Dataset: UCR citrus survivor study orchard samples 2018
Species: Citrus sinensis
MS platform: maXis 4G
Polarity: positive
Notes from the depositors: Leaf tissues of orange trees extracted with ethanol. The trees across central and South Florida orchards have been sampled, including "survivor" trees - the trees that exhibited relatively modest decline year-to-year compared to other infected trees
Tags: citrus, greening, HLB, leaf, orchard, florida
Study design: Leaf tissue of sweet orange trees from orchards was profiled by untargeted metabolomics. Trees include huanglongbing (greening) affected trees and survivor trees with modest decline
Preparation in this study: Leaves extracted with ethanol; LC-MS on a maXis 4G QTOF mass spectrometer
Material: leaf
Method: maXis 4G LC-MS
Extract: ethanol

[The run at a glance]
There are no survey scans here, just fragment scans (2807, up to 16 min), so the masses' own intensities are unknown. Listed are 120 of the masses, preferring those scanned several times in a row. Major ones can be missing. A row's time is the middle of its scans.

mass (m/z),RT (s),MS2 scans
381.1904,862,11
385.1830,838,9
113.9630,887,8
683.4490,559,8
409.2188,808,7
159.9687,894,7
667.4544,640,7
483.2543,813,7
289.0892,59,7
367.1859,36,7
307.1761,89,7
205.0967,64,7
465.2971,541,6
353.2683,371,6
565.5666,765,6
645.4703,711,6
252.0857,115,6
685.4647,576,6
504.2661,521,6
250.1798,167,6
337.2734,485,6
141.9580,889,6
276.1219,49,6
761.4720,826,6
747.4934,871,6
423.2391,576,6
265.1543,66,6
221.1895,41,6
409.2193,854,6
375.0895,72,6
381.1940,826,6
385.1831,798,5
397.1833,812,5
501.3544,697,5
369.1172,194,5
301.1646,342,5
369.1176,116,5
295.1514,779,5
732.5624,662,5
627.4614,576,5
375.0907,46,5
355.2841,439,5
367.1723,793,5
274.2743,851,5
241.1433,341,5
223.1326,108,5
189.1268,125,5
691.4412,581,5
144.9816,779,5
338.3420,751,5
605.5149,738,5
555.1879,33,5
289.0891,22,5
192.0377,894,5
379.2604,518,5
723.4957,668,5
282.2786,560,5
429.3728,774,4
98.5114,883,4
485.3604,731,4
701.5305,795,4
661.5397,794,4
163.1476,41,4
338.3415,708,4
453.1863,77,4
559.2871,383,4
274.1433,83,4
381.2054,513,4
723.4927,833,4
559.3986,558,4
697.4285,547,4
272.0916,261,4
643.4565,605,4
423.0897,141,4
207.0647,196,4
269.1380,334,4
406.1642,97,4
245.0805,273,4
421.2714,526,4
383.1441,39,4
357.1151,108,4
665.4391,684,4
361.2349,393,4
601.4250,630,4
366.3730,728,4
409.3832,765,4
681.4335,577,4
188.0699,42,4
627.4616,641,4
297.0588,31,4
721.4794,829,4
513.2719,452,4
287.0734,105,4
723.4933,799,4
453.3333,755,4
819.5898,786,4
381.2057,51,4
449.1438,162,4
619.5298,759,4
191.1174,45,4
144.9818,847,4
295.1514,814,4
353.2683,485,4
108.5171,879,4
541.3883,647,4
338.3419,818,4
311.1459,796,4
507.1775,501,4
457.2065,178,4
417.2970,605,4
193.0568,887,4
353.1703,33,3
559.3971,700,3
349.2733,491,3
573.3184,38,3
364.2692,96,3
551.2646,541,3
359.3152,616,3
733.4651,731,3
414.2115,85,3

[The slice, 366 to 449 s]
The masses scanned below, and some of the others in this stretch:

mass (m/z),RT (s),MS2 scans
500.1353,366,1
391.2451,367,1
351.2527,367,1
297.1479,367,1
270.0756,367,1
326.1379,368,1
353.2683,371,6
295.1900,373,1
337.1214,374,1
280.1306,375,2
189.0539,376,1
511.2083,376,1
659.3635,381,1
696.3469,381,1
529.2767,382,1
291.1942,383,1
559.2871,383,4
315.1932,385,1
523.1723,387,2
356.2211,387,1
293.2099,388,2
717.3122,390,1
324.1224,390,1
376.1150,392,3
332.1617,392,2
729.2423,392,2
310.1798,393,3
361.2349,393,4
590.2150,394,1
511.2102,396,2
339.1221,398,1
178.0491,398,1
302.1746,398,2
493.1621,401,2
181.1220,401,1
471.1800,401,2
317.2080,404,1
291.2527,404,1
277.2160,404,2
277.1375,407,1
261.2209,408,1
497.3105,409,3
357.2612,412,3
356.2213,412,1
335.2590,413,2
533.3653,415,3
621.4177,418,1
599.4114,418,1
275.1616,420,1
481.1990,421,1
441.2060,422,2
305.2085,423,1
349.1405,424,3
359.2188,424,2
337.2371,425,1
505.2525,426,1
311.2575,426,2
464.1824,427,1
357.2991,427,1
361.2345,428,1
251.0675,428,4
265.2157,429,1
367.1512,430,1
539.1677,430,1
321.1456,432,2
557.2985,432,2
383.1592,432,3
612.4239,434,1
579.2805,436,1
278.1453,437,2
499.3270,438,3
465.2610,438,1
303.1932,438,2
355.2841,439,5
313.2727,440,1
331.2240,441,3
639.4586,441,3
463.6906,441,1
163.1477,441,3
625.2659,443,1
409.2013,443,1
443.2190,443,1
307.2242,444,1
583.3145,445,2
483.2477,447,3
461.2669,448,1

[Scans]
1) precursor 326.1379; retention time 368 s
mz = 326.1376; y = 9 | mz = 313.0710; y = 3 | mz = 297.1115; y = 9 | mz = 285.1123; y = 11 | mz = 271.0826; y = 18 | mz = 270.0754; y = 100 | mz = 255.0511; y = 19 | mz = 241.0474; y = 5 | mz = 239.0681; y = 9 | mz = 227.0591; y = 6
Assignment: The ion is C19H20NO4+. (p = 1.00).
Structure candidates for C19H19NO4 [M+H]+, most likely first: Junosine, CC(C)=CCc1c(O)cc2c(c1O)c(=O)c1cccc(O)c1n2C, p=0.22; Buxifoliadine C, COc1cc2[nH]c3c(O)cccc3c(=O)c2c(O)c1CC=C(C)C, p=0.10; Glycocitrine-I, CC(C)=CCc1c(O)cc(O)c2c(=O)c3cccc(O)c3n(C)c12, p=0.06; something else, p=0.62
Fragment ions: 255.0511 = C14H9NO4+•; 270.0754 = C15H12NO4+ (loss of C4H8); 271.0826 = C15H13NO4+•; 297.1115 = C18H17O4+ (loss of CH3N); 326.1376 = C19H20NO4+ (precursor)

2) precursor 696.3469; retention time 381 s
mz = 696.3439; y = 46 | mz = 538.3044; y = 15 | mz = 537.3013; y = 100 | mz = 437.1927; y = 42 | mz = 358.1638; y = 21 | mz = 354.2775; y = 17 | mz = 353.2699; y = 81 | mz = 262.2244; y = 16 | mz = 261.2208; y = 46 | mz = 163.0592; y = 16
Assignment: Not annotated.

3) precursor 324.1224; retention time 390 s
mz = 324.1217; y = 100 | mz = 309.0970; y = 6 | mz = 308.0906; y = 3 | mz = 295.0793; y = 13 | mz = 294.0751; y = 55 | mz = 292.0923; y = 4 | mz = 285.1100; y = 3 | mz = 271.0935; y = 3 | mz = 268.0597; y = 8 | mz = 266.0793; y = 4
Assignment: The ion is C19H18NO4+. (p = 1.00).
Fragment ions: 266.0793 = C16H12NO3+ (loss of C3H6O); 268.0597 = C15H10NO4+ (loss of C4H8); 285.1100 = C17H17O4+ (loss of C2HN); 294.0751 = C17H12NO4+ (loss of C2H6); 308.0906 = C18H14NO4+ (loss of CH4); 324.1217 = C19H18NO4+ (precursor)

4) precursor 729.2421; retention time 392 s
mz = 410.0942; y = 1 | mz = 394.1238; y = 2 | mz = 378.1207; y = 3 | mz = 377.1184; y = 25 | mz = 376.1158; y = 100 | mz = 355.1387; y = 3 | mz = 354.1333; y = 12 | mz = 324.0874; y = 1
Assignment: The ion is C40H38N2NaO10+. (p = 0.92).
Fragment ions: 354.1333 = C20H20NO5+; 376.1158 = C22H18NO5+

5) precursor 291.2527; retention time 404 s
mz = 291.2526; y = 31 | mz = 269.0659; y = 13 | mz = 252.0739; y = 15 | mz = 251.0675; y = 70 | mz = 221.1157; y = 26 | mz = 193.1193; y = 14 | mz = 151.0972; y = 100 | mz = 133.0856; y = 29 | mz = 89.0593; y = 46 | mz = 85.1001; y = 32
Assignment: Ion C16H35O4+, likely [M+H]+ of C16H34O4; structure open.

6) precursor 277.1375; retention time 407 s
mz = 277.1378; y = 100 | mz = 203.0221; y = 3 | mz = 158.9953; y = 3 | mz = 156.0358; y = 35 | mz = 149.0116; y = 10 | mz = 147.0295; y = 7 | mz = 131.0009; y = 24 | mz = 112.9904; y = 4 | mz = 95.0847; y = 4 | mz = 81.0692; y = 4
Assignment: By mass alone: 95.0847 C7H11+, 81.0692 C6H9+.

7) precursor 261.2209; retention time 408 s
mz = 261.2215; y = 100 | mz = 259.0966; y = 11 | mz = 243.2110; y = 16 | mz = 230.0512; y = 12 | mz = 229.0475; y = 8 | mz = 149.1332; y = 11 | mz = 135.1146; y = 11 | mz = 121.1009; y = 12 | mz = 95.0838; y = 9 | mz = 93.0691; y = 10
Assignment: The ion is C18H29O+. A better scan would help confirm this.

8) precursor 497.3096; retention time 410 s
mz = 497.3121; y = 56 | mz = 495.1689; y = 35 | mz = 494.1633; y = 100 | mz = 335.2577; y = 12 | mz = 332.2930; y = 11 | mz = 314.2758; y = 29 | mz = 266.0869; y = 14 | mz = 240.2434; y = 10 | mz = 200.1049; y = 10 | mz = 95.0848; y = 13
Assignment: Neutral losses: C6H10O5 to 335.2577. By mass alone: 95.0848 C7H11+.

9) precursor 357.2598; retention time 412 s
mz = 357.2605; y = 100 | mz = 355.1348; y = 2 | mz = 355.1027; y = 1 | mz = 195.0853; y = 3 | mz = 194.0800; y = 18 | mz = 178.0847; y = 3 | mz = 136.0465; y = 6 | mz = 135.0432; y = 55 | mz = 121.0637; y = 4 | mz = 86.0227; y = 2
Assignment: The ion is C18H38NaO5+. This ion alone may not settle the call.

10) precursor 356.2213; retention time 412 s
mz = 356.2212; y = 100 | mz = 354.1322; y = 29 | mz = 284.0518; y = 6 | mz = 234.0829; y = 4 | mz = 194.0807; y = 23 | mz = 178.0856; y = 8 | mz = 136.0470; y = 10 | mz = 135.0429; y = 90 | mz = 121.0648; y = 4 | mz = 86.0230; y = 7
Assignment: The ion is C22H30NO3+. (p = 0.93).
Fragment ions: 86.0230 = C3H4NO2+; 121.0648 = C8H9O+; 135.0429 = C8H7O2+; 178.0856 = C10H12NO2+; 194.0807 = C10H12NO3+; 356.2212 = C22H30NO3+ (precursor)

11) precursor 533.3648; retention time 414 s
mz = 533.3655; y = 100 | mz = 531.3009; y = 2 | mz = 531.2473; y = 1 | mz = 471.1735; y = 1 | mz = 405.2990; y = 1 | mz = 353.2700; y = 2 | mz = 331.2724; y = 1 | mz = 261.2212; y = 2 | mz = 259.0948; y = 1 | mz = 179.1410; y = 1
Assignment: Ion formula probably C26H54NaO9+. This ion alone may not settle the call.

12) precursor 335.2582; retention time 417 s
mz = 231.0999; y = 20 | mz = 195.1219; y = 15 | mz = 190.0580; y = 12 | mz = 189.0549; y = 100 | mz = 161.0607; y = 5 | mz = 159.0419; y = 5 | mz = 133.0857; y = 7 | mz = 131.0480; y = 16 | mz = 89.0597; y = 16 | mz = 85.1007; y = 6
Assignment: Ion formula probably C21H35O3+. A better scan would help confirm this. Much of the strong signal is not assigned to this ion.

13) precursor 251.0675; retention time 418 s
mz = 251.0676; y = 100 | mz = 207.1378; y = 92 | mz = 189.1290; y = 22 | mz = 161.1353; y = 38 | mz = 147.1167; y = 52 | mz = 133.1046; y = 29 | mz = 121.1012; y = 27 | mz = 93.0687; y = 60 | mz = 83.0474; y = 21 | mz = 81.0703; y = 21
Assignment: No annotation.

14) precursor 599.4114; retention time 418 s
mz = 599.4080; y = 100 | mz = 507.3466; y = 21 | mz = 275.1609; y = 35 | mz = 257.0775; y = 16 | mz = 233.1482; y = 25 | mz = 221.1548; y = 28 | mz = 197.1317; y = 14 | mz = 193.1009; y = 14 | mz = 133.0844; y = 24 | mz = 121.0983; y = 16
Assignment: Ion formula probably C40H55O4+. A better scan would help confirm this.

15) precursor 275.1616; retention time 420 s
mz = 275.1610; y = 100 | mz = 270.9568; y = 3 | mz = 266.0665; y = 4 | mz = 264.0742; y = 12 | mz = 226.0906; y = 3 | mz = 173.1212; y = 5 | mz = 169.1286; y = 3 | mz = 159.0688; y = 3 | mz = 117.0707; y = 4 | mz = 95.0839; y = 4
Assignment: The ion is C15H24NaO3+. This ion alone may not settle the call.

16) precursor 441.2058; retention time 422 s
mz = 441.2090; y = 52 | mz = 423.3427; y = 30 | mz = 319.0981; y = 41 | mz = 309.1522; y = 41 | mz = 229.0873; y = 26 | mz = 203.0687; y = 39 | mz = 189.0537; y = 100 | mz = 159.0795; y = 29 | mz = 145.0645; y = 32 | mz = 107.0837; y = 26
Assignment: Likely calcium adduct ion: CaC17H39NO7S+. (p = 0.61)

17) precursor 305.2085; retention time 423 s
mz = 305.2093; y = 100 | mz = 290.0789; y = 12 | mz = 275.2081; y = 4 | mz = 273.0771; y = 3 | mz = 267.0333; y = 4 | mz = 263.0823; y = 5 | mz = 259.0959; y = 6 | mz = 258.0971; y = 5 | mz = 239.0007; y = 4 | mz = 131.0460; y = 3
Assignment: Unassigned.

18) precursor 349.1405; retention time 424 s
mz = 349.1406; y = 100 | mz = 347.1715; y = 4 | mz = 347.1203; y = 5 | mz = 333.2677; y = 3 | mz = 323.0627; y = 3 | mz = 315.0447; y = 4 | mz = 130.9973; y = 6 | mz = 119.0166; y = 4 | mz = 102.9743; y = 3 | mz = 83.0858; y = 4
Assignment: Ion formula probably C20H22NaO4+. A better scan would help confirm this.

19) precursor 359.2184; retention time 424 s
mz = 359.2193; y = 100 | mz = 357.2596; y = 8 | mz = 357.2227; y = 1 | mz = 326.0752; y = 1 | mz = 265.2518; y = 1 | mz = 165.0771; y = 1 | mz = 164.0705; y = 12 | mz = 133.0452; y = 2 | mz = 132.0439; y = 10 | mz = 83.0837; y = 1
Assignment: Ion formula probably C20H32NaO4+. A better scan would help confirm this.

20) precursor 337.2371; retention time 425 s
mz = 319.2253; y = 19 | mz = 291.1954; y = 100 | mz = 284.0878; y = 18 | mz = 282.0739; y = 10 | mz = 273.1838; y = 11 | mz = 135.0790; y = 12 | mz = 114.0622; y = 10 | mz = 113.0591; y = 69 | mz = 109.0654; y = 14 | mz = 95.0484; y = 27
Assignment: The ion is C20H33O4+. (p = 0.96).
Fragment ions: 95.0484 = C6H7O+; 113.0591 = C6H9O2+; 135.0790 = C9H11O+; 273.1838 = C18H25O2+; 291.1954 = C18H27O3+ (loss of C2H6O); 319.2253 = C20H31O3+ (loss of H2O)

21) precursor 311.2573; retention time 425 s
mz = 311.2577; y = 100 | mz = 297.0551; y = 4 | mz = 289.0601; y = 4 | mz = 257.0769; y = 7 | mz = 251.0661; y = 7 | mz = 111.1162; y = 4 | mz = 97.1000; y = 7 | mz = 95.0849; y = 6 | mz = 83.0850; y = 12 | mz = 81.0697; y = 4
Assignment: The ion is C19H35O3+. May be an in-source fragment.

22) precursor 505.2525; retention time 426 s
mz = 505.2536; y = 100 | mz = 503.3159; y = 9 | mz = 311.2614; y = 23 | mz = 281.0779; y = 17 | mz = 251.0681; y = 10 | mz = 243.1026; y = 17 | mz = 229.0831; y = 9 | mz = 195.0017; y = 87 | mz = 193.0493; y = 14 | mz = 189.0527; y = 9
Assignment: Likely the lipid LPG 16:1 (C22H43O9P, [M+Na]+). (p = 0.75).
Fragment ions: 193.0493 = C10H9O4+; 195.0017 = C3H9NaO6P+; 281.0779 = C10H18O7P+; 505.2536 = C22H43NaO9P+ (precursor)

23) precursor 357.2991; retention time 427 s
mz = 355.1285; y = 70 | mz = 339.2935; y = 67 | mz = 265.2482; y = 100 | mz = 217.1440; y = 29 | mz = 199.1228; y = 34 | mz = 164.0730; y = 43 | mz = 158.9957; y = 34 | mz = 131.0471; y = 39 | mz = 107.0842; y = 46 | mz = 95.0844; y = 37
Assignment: Ion formula probably C21H41O4+.

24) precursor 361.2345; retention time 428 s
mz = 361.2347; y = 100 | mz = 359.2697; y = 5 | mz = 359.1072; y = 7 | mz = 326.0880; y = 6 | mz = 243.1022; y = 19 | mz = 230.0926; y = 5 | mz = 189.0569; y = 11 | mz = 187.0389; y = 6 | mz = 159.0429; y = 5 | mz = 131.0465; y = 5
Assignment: Ion formula probably C20H34NaO4+. A better scan would help confirm this.

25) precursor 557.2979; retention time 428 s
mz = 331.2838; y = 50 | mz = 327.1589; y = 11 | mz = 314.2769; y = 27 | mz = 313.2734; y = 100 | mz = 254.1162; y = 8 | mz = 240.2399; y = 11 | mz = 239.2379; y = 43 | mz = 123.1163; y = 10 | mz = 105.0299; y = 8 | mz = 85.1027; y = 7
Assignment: A weak lead: SQMG 16:0, C25H48O11S, [M+H]+. A better scan would help confirm this. (p = 0.63).
Fragment ions: 123.1163 = C9H15+; 313.2734 = C19H37O3+; 331.2838 = C19H39O4+

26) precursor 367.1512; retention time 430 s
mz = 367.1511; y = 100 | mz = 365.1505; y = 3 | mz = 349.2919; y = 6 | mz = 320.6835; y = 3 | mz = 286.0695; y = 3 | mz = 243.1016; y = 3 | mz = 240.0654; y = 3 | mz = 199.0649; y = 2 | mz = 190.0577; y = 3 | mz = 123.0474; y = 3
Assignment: Ion formula probably C20H24NaO5+. A better scan would help confirm this.

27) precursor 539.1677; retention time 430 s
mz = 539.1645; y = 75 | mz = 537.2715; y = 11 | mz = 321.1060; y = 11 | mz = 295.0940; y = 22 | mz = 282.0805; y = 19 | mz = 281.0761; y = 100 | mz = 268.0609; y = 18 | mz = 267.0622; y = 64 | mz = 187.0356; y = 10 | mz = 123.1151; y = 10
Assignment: The ion is C30H28NaO8+. A better scan would help confirm this.

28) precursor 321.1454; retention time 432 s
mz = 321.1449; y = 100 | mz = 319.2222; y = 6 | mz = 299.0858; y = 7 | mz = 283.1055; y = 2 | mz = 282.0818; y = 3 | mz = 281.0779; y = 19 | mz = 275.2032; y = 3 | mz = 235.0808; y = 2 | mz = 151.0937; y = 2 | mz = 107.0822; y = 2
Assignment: The ion is C19H22NaO3+. This ion alone may not settle the call.

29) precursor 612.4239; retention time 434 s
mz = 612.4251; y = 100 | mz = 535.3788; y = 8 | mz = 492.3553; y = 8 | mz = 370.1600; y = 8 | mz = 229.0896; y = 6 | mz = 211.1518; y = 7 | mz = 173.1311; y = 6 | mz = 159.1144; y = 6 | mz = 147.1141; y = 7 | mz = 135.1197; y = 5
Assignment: Ion formula probably C37H58NO6+.

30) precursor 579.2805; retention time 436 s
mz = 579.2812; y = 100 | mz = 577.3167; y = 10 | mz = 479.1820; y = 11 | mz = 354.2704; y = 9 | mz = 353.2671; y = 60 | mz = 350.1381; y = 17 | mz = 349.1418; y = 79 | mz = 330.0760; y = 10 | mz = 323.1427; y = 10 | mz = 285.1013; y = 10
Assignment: Appears at about the same time as scan 25, and the two masses fit one molecule, C25H48O11S, as [M+H]+ there and [M+Na]+ here. So this ion is probably C25H48NaO11S+.

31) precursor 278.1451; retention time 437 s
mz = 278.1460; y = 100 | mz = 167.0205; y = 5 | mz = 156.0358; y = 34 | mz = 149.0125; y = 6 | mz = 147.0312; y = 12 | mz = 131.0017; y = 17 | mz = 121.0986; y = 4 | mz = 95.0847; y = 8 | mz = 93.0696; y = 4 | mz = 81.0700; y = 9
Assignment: By mass alone: 95.0847 C7H11+.

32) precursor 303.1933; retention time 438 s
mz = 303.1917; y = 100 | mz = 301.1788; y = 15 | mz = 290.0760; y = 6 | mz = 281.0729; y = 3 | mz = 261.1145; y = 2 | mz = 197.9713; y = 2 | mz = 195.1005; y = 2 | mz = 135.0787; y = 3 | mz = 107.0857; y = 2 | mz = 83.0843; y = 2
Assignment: Ion formula probably C17H28NaO3+. A better scan would help confirm this.

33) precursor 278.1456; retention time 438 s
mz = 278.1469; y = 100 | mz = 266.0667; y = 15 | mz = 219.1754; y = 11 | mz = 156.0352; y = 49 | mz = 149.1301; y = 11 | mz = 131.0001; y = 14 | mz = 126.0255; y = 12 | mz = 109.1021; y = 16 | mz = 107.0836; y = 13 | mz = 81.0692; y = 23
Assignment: By mass alone: 81.0692 C6H9+.

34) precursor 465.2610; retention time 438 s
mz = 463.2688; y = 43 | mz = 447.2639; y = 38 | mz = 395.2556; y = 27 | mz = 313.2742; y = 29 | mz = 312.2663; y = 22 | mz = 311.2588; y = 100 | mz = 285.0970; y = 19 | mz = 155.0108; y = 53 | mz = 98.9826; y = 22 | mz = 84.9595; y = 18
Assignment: Ion formula probably C22H42O8P+. A better scan would help confirm this.

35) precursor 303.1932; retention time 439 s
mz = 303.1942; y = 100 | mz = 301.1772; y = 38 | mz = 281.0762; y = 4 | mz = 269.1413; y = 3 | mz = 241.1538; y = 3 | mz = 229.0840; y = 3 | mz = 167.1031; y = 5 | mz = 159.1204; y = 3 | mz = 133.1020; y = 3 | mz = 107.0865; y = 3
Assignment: Unassigned.

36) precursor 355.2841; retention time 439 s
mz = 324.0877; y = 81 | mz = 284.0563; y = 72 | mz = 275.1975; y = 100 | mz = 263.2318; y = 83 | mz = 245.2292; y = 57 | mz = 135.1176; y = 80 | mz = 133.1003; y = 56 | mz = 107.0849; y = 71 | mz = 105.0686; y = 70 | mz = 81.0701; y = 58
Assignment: Ion formula probably C21H39O4+. Much of the strong signal is not assigned to this ion.

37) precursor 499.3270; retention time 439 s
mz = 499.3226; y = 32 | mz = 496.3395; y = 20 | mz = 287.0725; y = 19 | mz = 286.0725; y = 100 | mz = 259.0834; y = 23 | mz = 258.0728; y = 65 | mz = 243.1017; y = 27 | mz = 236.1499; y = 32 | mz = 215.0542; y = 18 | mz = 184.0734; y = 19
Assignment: Ion formula probably C27H47O8+. A better scan would help confirm this.

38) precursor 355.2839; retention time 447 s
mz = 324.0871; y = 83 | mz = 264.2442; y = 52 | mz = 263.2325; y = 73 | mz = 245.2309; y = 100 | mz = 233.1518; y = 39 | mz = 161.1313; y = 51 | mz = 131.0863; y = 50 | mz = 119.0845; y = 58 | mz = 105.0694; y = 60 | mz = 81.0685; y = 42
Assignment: Ion formula probably C21H39O4+. Much of the strong signal is not assigned to this ion.

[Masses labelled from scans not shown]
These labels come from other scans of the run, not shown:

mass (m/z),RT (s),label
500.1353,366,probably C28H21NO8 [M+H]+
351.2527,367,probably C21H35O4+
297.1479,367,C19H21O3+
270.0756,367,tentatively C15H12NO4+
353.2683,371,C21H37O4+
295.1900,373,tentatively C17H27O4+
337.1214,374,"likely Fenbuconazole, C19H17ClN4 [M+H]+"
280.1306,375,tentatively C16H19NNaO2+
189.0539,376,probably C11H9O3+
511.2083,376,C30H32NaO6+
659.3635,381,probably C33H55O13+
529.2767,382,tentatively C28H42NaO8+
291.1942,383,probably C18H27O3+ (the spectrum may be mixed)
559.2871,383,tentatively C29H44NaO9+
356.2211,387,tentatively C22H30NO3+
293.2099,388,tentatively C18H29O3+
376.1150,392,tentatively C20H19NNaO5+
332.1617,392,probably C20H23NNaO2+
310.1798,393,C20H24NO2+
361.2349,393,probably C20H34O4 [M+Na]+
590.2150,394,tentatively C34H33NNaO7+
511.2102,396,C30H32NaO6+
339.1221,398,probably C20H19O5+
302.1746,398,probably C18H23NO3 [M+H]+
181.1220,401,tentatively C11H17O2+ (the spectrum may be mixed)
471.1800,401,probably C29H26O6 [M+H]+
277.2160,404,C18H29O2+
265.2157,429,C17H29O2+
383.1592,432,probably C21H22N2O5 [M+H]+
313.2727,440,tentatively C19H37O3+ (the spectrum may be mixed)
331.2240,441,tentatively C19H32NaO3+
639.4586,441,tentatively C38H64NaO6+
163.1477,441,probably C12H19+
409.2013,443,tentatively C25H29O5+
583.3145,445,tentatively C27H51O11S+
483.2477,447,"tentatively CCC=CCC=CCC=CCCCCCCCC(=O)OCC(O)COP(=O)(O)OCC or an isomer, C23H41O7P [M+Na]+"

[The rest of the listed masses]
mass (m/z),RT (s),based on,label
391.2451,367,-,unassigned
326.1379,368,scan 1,C19H20NO4+
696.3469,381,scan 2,unassigned
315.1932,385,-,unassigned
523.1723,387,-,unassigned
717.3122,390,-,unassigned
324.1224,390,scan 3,C19H18NO4+
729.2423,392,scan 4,C40H38N2NaO10+
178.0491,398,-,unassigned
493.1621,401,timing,probably [M+Na]+ of the molecule that gives 471.1800 (C29H26O6)
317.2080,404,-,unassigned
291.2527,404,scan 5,probably C16H34O4 [M+H]+
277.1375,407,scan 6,unassigned
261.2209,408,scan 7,probably C18H29O+
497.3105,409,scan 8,unassigned
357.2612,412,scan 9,probably C18H38NaO5+
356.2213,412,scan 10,C22H30NO3+
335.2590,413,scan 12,tentatively C21H35O3+ (the spectrum may be mixed)
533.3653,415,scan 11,tentatively C26H54NaO9+
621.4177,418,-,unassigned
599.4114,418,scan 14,tentatively C40H55O4+
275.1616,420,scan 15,probably C15H24NaO3+
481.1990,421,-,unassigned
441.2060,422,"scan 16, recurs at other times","probably a calcium adduct ion (perhaps background, or a peak's tail)"
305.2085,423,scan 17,unassigned
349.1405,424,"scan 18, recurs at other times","tentatively C20H22NaO4+ (perhaps background, or a peak's tail)"
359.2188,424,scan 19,tentatively C20H32NaO4+
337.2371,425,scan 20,C20H33O4+
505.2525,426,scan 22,"likely LPG 16:1, C22H43O9P [M+Na]+"
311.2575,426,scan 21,probably C19H35O3+
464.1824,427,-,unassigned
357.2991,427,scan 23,tentatively C21H41O4+
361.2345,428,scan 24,tentatively C20H34NaO4+
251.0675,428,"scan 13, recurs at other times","unassigned (perhaps background, or a peak's tail)"
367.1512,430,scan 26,tentatively C20H24NaO5+
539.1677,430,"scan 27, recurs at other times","probably C30H28NaO8+ (perhaps background, or a peak's tail)"
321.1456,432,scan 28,probably C19H22NaO3+
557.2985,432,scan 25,"tentatively SQMG 16:0, C25H48O11S [M+H]+"
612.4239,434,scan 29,tentatively C37H58NO6+
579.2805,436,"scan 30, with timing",probably [M+Na]+ of the molecule that gives 557.2985 (tentatively SQMG 16:0)
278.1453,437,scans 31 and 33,unassigned
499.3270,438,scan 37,tentatively C27H47O8+
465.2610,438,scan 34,tentatively C22H42O8P+
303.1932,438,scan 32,tentatively C17H28NaO3+
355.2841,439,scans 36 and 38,tentatively C21H39O4+ (the spectrum may be mixed)
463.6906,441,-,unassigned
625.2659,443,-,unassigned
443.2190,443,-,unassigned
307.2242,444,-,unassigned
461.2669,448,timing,probably [M+H]+ of the molecule that gives 483.2477 (tentatively CCC=CCC=CCC=CCCCCCCCC(=O)OCC(O)COP(=O)(O)OCC or an isomer)

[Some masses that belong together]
- At 401 s, 2 masses probably come from one molecule, C29H26O6: 471.1800 [M+H]+ and 493.1621 [M+Na]+.
- At 432 s, 2 masses probably come from one molecule, tentatively SQMG 16:0 (C25H48O11S): 557.2985 [M+H]+ and 579.2805 [M+Na]+.
- At 447 s, 2 masses probably come from one molecule, tentatively CCC=CCC=CCC=CCCCCCCCC(=O)OCC(O)COP(=O)(O)OCC or an isomer (C23H41O7P): 483.2477 [M+Na]+ and 461.2669 [M+H]+.